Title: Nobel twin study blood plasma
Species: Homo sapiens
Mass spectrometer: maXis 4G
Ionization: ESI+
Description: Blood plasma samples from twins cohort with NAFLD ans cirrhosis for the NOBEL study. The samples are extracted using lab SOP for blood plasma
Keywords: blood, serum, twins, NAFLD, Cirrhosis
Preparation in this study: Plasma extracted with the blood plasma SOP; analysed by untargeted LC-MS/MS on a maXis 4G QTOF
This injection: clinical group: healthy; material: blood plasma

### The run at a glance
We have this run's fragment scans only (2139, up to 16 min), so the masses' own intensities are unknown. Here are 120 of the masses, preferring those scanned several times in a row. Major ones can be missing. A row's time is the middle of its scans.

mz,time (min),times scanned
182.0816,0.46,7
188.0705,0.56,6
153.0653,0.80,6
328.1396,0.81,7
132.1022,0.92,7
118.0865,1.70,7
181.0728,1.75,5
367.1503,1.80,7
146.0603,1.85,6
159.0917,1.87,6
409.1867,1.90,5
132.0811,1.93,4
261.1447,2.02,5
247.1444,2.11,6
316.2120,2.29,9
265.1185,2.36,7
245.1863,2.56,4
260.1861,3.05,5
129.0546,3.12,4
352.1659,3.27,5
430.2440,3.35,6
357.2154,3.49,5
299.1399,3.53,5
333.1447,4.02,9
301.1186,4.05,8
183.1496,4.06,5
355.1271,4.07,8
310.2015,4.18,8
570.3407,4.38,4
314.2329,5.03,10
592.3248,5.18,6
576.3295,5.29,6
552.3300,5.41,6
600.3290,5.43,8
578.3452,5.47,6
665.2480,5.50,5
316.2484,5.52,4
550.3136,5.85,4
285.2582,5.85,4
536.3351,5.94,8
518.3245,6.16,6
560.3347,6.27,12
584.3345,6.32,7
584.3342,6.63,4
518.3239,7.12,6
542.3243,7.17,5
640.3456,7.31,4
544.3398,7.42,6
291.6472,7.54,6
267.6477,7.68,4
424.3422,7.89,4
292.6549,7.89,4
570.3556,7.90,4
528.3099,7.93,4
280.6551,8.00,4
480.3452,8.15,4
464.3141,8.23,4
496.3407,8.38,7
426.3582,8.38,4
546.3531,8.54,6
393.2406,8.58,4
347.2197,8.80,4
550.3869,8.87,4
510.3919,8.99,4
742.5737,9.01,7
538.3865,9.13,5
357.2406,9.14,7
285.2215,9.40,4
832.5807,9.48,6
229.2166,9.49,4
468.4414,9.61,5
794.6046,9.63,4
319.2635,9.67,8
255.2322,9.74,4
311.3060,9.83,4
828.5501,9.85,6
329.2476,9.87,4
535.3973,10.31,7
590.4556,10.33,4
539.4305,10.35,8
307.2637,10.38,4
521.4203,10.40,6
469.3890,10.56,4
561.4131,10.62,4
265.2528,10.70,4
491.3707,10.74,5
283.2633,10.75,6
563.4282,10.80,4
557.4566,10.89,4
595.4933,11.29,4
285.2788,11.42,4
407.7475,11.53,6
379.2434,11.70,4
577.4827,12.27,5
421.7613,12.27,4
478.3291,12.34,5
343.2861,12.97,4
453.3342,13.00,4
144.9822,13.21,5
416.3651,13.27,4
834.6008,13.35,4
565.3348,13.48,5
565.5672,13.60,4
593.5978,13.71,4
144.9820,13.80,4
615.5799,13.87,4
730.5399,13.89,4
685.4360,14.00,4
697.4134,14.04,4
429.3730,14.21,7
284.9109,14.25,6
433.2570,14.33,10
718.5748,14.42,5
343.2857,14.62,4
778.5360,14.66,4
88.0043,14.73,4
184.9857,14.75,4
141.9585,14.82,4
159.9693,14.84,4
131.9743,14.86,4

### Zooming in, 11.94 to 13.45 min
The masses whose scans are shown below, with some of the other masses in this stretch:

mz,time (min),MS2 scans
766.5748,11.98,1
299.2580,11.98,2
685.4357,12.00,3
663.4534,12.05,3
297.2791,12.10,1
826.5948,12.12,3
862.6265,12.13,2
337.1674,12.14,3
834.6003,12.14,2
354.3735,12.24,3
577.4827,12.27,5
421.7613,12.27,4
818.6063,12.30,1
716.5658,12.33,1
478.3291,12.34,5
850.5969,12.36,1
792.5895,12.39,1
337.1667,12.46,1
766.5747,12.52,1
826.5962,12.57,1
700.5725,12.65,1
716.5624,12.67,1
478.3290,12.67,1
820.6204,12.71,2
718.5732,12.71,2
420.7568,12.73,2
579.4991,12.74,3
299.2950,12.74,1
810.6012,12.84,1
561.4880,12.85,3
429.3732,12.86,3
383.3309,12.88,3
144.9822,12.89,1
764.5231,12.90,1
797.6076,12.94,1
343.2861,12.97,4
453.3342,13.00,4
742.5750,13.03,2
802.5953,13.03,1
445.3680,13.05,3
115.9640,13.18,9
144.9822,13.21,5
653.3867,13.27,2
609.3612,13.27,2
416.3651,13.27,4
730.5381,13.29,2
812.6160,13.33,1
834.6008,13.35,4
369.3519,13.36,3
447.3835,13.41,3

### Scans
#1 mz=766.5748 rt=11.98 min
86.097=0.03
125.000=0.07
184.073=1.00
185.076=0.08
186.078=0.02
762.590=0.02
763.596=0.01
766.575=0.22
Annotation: [M+H]+ of PC O-36:5, C44H80NO7P (rule-based lipid annotation).

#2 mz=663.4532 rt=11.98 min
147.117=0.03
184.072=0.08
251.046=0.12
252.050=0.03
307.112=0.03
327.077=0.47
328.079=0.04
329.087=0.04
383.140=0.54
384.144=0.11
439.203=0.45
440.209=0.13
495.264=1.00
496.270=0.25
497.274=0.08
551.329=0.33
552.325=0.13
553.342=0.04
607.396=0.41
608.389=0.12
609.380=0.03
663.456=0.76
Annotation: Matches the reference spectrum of Tris(2,4-di-tert-butylphenyl)phosphate. Formula C42H63O4P, ion [M+H]+, structure CC(C)(C)c1ccc(OP(=O)(Oc2ccc(C(C)(C)C)cc2C(C)(C)C)Oc2ccc(C(C)(C)C)cc2C(C)(C)C)c(C(C)(C)C)c1.

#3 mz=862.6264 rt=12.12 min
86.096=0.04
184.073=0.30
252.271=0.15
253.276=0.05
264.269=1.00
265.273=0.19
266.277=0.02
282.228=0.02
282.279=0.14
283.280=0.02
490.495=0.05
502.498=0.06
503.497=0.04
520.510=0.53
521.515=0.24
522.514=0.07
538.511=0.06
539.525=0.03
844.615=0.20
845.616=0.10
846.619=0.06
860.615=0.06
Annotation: Diagnostic: 264.269 d18:1 sphingoid base. [M+H]+ of C46H87NO13. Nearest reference: Hex2Cer 18:1;O2/16:0; the fit is partial. Class: dihexosylceramide.

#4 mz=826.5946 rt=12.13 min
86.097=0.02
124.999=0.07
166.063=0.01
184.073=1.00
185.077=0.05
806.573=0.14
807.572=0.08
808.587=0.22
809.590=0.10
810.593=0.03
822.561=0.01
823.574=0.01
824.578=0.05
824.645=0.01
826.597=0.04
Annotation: Fragment formulas: 808.587 C46H83NO8P+, 124.999 C2H6O4P+. [M+H]+ of PC 38:4;O, C46H84NO9P. (p = 0.94)

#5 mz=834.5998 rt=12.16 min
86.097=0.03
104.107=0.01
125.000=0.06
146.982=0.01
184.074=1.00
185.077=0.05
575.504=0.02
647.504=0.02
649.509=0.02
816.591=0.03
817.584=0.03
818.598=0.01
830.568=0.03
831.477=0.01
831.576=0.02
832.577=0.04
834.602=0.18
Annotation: Fragments are those of a phosphatidylcholine. Mass fits PC 40:6, C48H84NO8P, as [M+H]+.

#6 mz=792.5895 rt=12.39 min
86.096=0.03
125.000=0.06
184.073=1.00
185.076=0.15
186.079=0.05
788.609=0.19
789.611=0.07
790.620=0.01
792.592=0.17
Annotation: [M+H]+ of PC O-38:6, C46H82NO7P (rule-based lipid annotation).

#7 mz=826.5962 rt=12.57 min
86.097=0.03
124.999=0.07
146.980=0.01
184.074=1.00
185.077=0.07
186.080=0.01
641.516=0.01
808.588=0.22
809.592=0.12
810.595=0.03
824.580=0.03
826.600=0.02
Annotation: Fragments: 808.588 C46H83NO8P+, 124.999 C2H6O4P+. [M+H]+ of PC 38:4;O, C46H84NO9P. (p = 0.95)

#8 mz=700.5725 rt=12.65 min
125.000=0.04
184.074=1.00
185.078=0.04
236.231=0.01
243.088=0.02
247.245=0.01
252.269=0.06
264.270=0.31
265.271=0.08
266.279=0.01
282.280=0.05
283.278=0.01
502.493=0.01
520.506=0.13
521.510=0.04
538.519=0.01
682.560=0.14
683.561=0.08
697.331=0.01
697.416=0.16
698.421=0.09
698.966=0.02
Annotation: Peaks explained: 682.560 C40H76NO7+, 282.280 C18H36NO+, 264.270 C18H34N+, 252.269 C17H34N+. Fragments are those of a hexosylceramide. Mass fits HexCer 18:1;O2/16:0, C40H77NO8, as [M+H]+.

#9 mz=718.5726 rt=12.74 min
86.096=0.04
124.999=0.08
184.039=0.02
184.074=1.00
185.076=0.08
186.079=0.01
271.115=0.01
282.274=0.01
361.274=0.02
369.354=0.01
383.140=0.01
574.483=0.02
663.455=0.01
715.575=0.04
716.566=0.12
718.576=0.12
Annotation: Lipid: PC O-32:1 (C40H80NO7P, [M+H]+). Only the total of carbons and double bonds is known.

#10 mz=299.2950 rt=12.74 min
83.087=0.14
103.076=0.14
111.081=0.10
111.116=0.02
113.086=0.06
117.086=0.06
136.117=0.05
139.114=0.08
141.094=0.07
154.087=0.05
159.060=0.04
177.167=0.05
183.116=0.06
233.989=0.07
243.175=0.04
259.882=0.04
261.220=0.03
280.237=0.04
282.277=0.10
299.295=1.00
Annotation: Fragment formulas: 111.116 C8H15+, 111.081 C7H11O+, 103.076 C5H11O2+. Best ion formula, uncertain: C19H39O2+.

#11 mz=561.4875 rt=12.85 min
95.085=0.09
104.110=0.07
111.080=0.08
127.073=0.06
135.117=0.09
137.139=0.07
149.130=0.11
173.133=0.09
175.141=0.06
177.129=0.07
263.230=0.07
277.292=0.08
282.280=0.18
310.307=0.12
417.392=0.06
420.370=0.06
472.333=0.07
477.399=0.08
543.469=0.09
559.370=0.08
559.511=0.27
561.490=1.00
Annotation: Best ion formula, uncertain: C36H65O4+. A better scan would help confirm this.

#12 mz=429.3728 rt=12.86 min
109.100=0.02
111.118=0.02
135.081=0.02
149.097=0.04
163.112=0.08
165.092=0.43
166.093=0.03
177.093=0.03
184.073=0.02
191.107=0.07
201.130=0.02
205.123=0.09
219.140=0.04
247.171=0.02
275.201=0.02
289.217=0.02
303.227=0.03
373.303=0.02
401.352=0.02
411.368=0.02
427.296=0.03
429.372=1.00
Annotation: The ion is C29H49O2+. (p = 0.97). Class: Prenol lipids. A better scan would help confirm this.
Possible structures for C29H48O2 [M+H]+ (probability):
Cc1c(C)c2c(c(C)c1O)C=CC(C)(CCCC(C)CCCC(C)CCCC(C)C)O2, p=0.24
C=C(C)C(CCC(C)CCCC(C)C)CCC1(C)CCc2c(C)c(O)c(C)c(C)c2O1, p=0.04
other, p=0.72

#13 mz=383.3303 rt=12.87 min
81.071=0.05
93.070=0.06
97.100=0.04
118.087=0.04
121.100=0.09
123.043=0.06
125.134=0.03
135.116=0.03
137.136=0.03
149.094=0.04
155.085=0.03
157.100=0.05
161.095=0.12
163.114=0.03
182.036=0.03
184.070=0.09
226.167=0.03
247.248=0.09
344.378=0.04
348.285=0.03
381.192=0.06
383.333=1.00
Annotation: Low-mass fragments fit 155.085 C12H11+, 135.116 C10H15+, 118.087 C5H12NO2+, 93.070 C7H9+, 81.071 C6H9+. No formula scored well. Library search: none.

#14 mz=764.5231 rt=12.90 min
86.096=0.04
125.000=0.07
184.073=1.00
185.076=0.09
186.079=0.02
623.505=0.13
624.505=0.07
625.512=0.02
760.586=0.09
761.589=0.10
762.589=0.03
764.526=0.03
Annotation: Fragment formulas: 623.505 C41H67O4+, 125.000 C2H6O4P+. The ion is C43H75NO8P+. (p = 0.99) Class: Glycerophospholipids.

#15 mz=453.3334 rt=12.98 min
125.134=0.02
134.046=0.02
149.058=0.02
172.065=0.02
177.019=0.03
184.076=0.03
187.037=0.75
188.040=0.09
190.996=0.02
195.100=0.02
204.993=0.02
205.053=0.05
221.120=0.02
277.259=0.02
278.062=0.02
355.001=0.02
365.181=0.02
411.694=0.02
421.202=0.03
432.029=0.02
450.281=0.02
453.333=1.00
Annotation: Best ion formula, uncertain: C28H46NaO3+. Another ion of the same compound would help confirm this. (p = 0.84)

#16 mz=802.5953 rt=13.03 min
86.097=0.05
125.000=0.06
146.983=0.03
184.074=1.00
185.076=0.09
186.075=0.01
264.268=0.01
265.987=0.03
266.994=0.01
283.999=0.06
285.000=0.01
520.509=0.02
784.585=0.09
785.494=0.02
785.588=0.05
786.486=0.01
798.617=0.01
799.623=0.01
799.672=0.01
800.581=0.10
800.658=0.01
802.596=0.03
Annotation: Peaks explained: 784.585 C44H83NO8P+, 125.000 C2H6O4P+, 86.097 C5H12N+. Likely formula C44H84NO9P ([M+H]+, ion C44H85NO9P+). (p = 0.87) Class: Glycerophospholipids.

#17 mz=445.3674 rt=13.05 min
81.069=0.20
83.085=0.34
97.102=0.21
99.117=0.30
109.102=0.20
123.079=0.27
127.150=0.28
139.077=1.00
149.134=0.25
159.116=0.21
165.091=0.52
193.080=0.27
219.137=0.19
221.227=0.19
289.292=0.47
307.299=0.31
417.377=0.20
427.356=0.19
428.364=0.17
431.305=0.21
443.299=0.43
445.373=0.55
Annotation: Mass differences fit H2O to 427.356. Low-mass fragments fit 99.117 C7H15+, 83.085 C6H11+. No formula scored well. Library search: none.

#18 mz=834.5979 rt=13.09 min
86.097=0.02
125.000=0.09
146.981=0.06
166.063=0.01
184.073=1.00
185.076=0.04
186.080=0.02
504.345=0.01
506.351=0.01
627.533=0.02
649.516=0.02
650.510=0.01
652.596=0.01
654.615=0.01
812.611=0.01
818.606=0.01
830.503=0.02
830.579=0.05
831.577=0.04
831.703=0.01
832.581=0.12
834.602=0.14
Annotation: [M+H]+ of PC 40:6, C48H84NO8P. (p = 0.95)

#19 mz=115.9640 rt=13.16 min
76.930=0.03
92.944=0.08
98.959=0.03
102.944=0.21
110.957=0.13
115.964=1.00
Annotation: Likely inorganic or metal-containing ion. (p = 0.65)

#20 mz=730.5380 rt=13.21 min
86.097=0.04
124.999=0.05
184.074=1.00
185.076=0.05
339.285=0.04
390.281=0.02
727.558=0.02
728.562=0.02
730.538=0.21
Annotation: PC 32:2, C40H76NO8P, [M+H]+; phosphatidylcholine by its class-specific fragments.

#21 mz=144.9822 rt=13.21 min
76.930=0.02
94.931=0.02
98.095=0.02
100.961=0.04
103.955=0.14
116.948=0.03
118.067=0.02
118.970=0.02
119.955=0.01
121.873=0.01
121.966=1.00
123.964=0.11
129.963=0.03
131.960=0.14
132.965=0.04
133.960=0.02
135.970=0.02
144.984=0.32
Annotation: Likely inorganic or metal-containing ion. (p = 0.80)

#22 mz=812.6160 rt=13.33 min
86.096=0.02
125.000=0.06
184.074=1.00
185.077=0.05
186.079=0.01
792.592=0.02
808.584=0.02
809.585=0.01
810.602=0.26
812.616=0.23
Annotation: Fragments are those of a phosphatidylcholine. Mass fits PC 38:3, C46H86NO8P, as [M+H]+.

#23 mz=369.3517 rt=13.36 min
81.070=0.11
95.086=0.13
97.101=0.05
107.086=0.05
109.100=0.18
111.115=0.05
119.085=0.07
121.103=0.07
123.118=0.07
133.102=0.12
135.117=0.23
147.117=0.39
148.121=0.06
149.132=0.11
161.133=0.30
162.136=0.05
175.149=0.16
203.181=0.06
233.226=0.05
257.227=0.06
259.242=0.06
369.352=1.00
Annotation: Fragments: 161.133 C12H17+, 147.117 C11H15+, 135.117 C10H15+. The ion is C27H45+. (p = 1.00)

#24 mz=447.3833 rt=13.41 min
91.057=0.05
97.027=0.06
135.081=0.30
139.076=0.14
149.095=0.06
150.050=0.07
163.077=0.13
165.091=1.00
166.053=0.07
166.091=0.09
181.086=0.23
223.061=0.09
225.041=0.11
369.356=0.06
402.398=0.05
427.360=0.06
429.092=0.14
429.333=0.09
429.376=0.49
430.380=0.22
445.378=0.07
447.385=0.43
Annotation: Assigned ions: 165.091 C10H13O2+, 135.081 C9H11O+. Likely formula C29H50O3 ([M+H]+, ion C29H51O3+). (p = 0.90). Class: Prenol lipids.
Possible structures for C29H50O3 [M+H]+ (probability):
Tocopherylquinone, CC1=C(C)C(=O)C(CCC(C)(O)CCCC(C)CCCC(C)CCCC(C)C)=C(C)C1=O, p=0.34
Cc1c(O)c(C)c2c(c1CO)OC(C)(CCCC(C)CCCC(C)CCCC(C)C)CC2, p=0.09
Cc1c(C)c2c(c(C)c1O)CCC(C)(CCCC(C)CC(O)CC(C)CCCC(C)C)O2, p=0.05
13-hydroxy-alpha-tocopherol, Cc1c(C)c2c(c(C)c1O)CCC(C)(CCCC(C)CCCC(C)CCCC(C)CO)O2, p=0.04
Cc1c(C)c2c(c(C)c1O)CCC(C)(CCCCCCCCCCCCCCCCO)O2, p=0.04
other, p=0.44

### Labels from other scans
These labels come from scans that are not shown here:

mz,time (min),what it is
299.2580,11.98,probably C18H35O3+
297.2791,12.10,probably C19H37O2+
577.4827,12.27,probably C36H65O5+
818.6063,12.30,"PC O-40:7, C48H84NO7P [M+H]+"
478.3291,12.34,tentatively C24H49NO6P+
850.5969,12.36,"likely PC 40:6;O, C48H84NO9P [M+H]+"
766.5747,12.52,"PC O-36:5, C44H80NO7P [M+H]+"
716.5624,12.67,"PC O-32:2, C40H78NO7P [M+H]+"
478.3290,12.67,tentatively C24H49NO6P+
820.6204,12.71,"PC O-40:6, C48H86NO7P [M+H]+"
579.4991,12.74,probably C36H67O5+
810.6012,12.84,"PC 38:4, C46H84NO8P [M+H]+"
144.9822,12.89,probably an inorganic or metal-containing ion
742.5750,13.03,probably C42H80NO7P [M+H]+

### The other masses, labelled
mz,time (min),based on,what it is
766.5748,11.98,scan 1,"PC O-36:5, C44H80NO7P [M+H]+"
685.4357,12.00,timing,"probably [M+Na]+ of the molecule that gives 663.4534 (putatively Tris(2,4-di-tert-butylphenyl)phosphate), usually a lab contaminant"
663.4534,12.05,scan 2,"putatively Tris(2,4-di-tert-butylphenyl)phosphate, C42H63O4P [M+H]+, usually a lab contaminant"
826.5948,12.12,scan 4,"PC 38:4;O, C46H84NO9P [M+H]+"
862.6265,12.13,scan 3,"tentatively Hex2Cer 18:1;O2/16:0 or an isomer, C46H87NO13 [M+H]+"
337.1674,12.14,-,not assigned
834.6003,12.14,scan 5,"PC 40:6, C48H84NO8P [M+H]+"
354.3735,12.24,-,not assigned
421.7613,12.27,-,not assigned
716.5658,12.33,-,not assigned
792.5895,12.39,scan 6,"PC O-38:6, C46H82NO7P [M+H]+"
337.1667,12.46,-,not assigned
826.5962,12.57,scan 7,"PC 38:4;O, C46H84NO9P [M+H]+"
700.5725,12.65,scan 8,"HexCer 18:1;O2/16:0, C40H77NO8 [M+H]+"
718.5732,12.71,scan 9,"PC O-32:1, C40H80NO7P [M+H]+"
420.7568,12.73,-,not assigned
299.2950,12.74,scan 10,tentatively C19H39O2+
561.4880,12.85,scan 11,tentatively C36H65O4+
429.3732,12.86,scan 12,probably C29H49O2+
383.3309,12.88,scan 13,not assigned
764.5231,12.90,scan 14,C43H75NO8P+
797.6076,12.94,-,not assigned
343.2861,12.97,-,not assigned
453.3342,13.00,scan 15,tentatively C28H46NaO3+
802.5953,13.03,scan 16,probably C44H84NO9P [M+H]+
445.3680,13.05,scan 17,not assigned
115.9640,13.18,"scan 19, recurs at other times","probably an inorganic or metal-containing ion (perhaps background, or a peak's tail)"
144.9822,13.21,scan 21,probably an inorganic or metal-containing ion
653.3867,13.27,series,"likely an ethoxylated polymer, one of a series with steps of C2H4O"
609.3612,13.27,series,"likely an ethoxylated polymer, one of a series with steps of C2H4O"
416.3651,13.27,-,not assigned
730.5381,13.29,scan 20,"PC 32:2, C40H76NO8P [M+H]+"
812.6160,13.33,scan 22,"PC 38:3, C46H86NO8P [M+H]+"
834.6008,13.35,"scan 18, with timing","PC 40:6, C48H84NO8P [M+H]+, though it may just be [M+Na]+ of the molecule that gives 812.6160 (PC 38:3)"
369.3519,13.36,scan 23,C27H45+
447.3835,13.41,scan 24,probably C29H50O3 [M+H]+

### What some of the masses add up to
- At 12.05 min, 2 masses probably come from one molecule, putatively Tris(2,4-di-tert-butylphenyl)phosphate (C42H63O4P), usually a lab contaminant: 663.4534 [M+H]+ and 685.4357 [M+Na]+.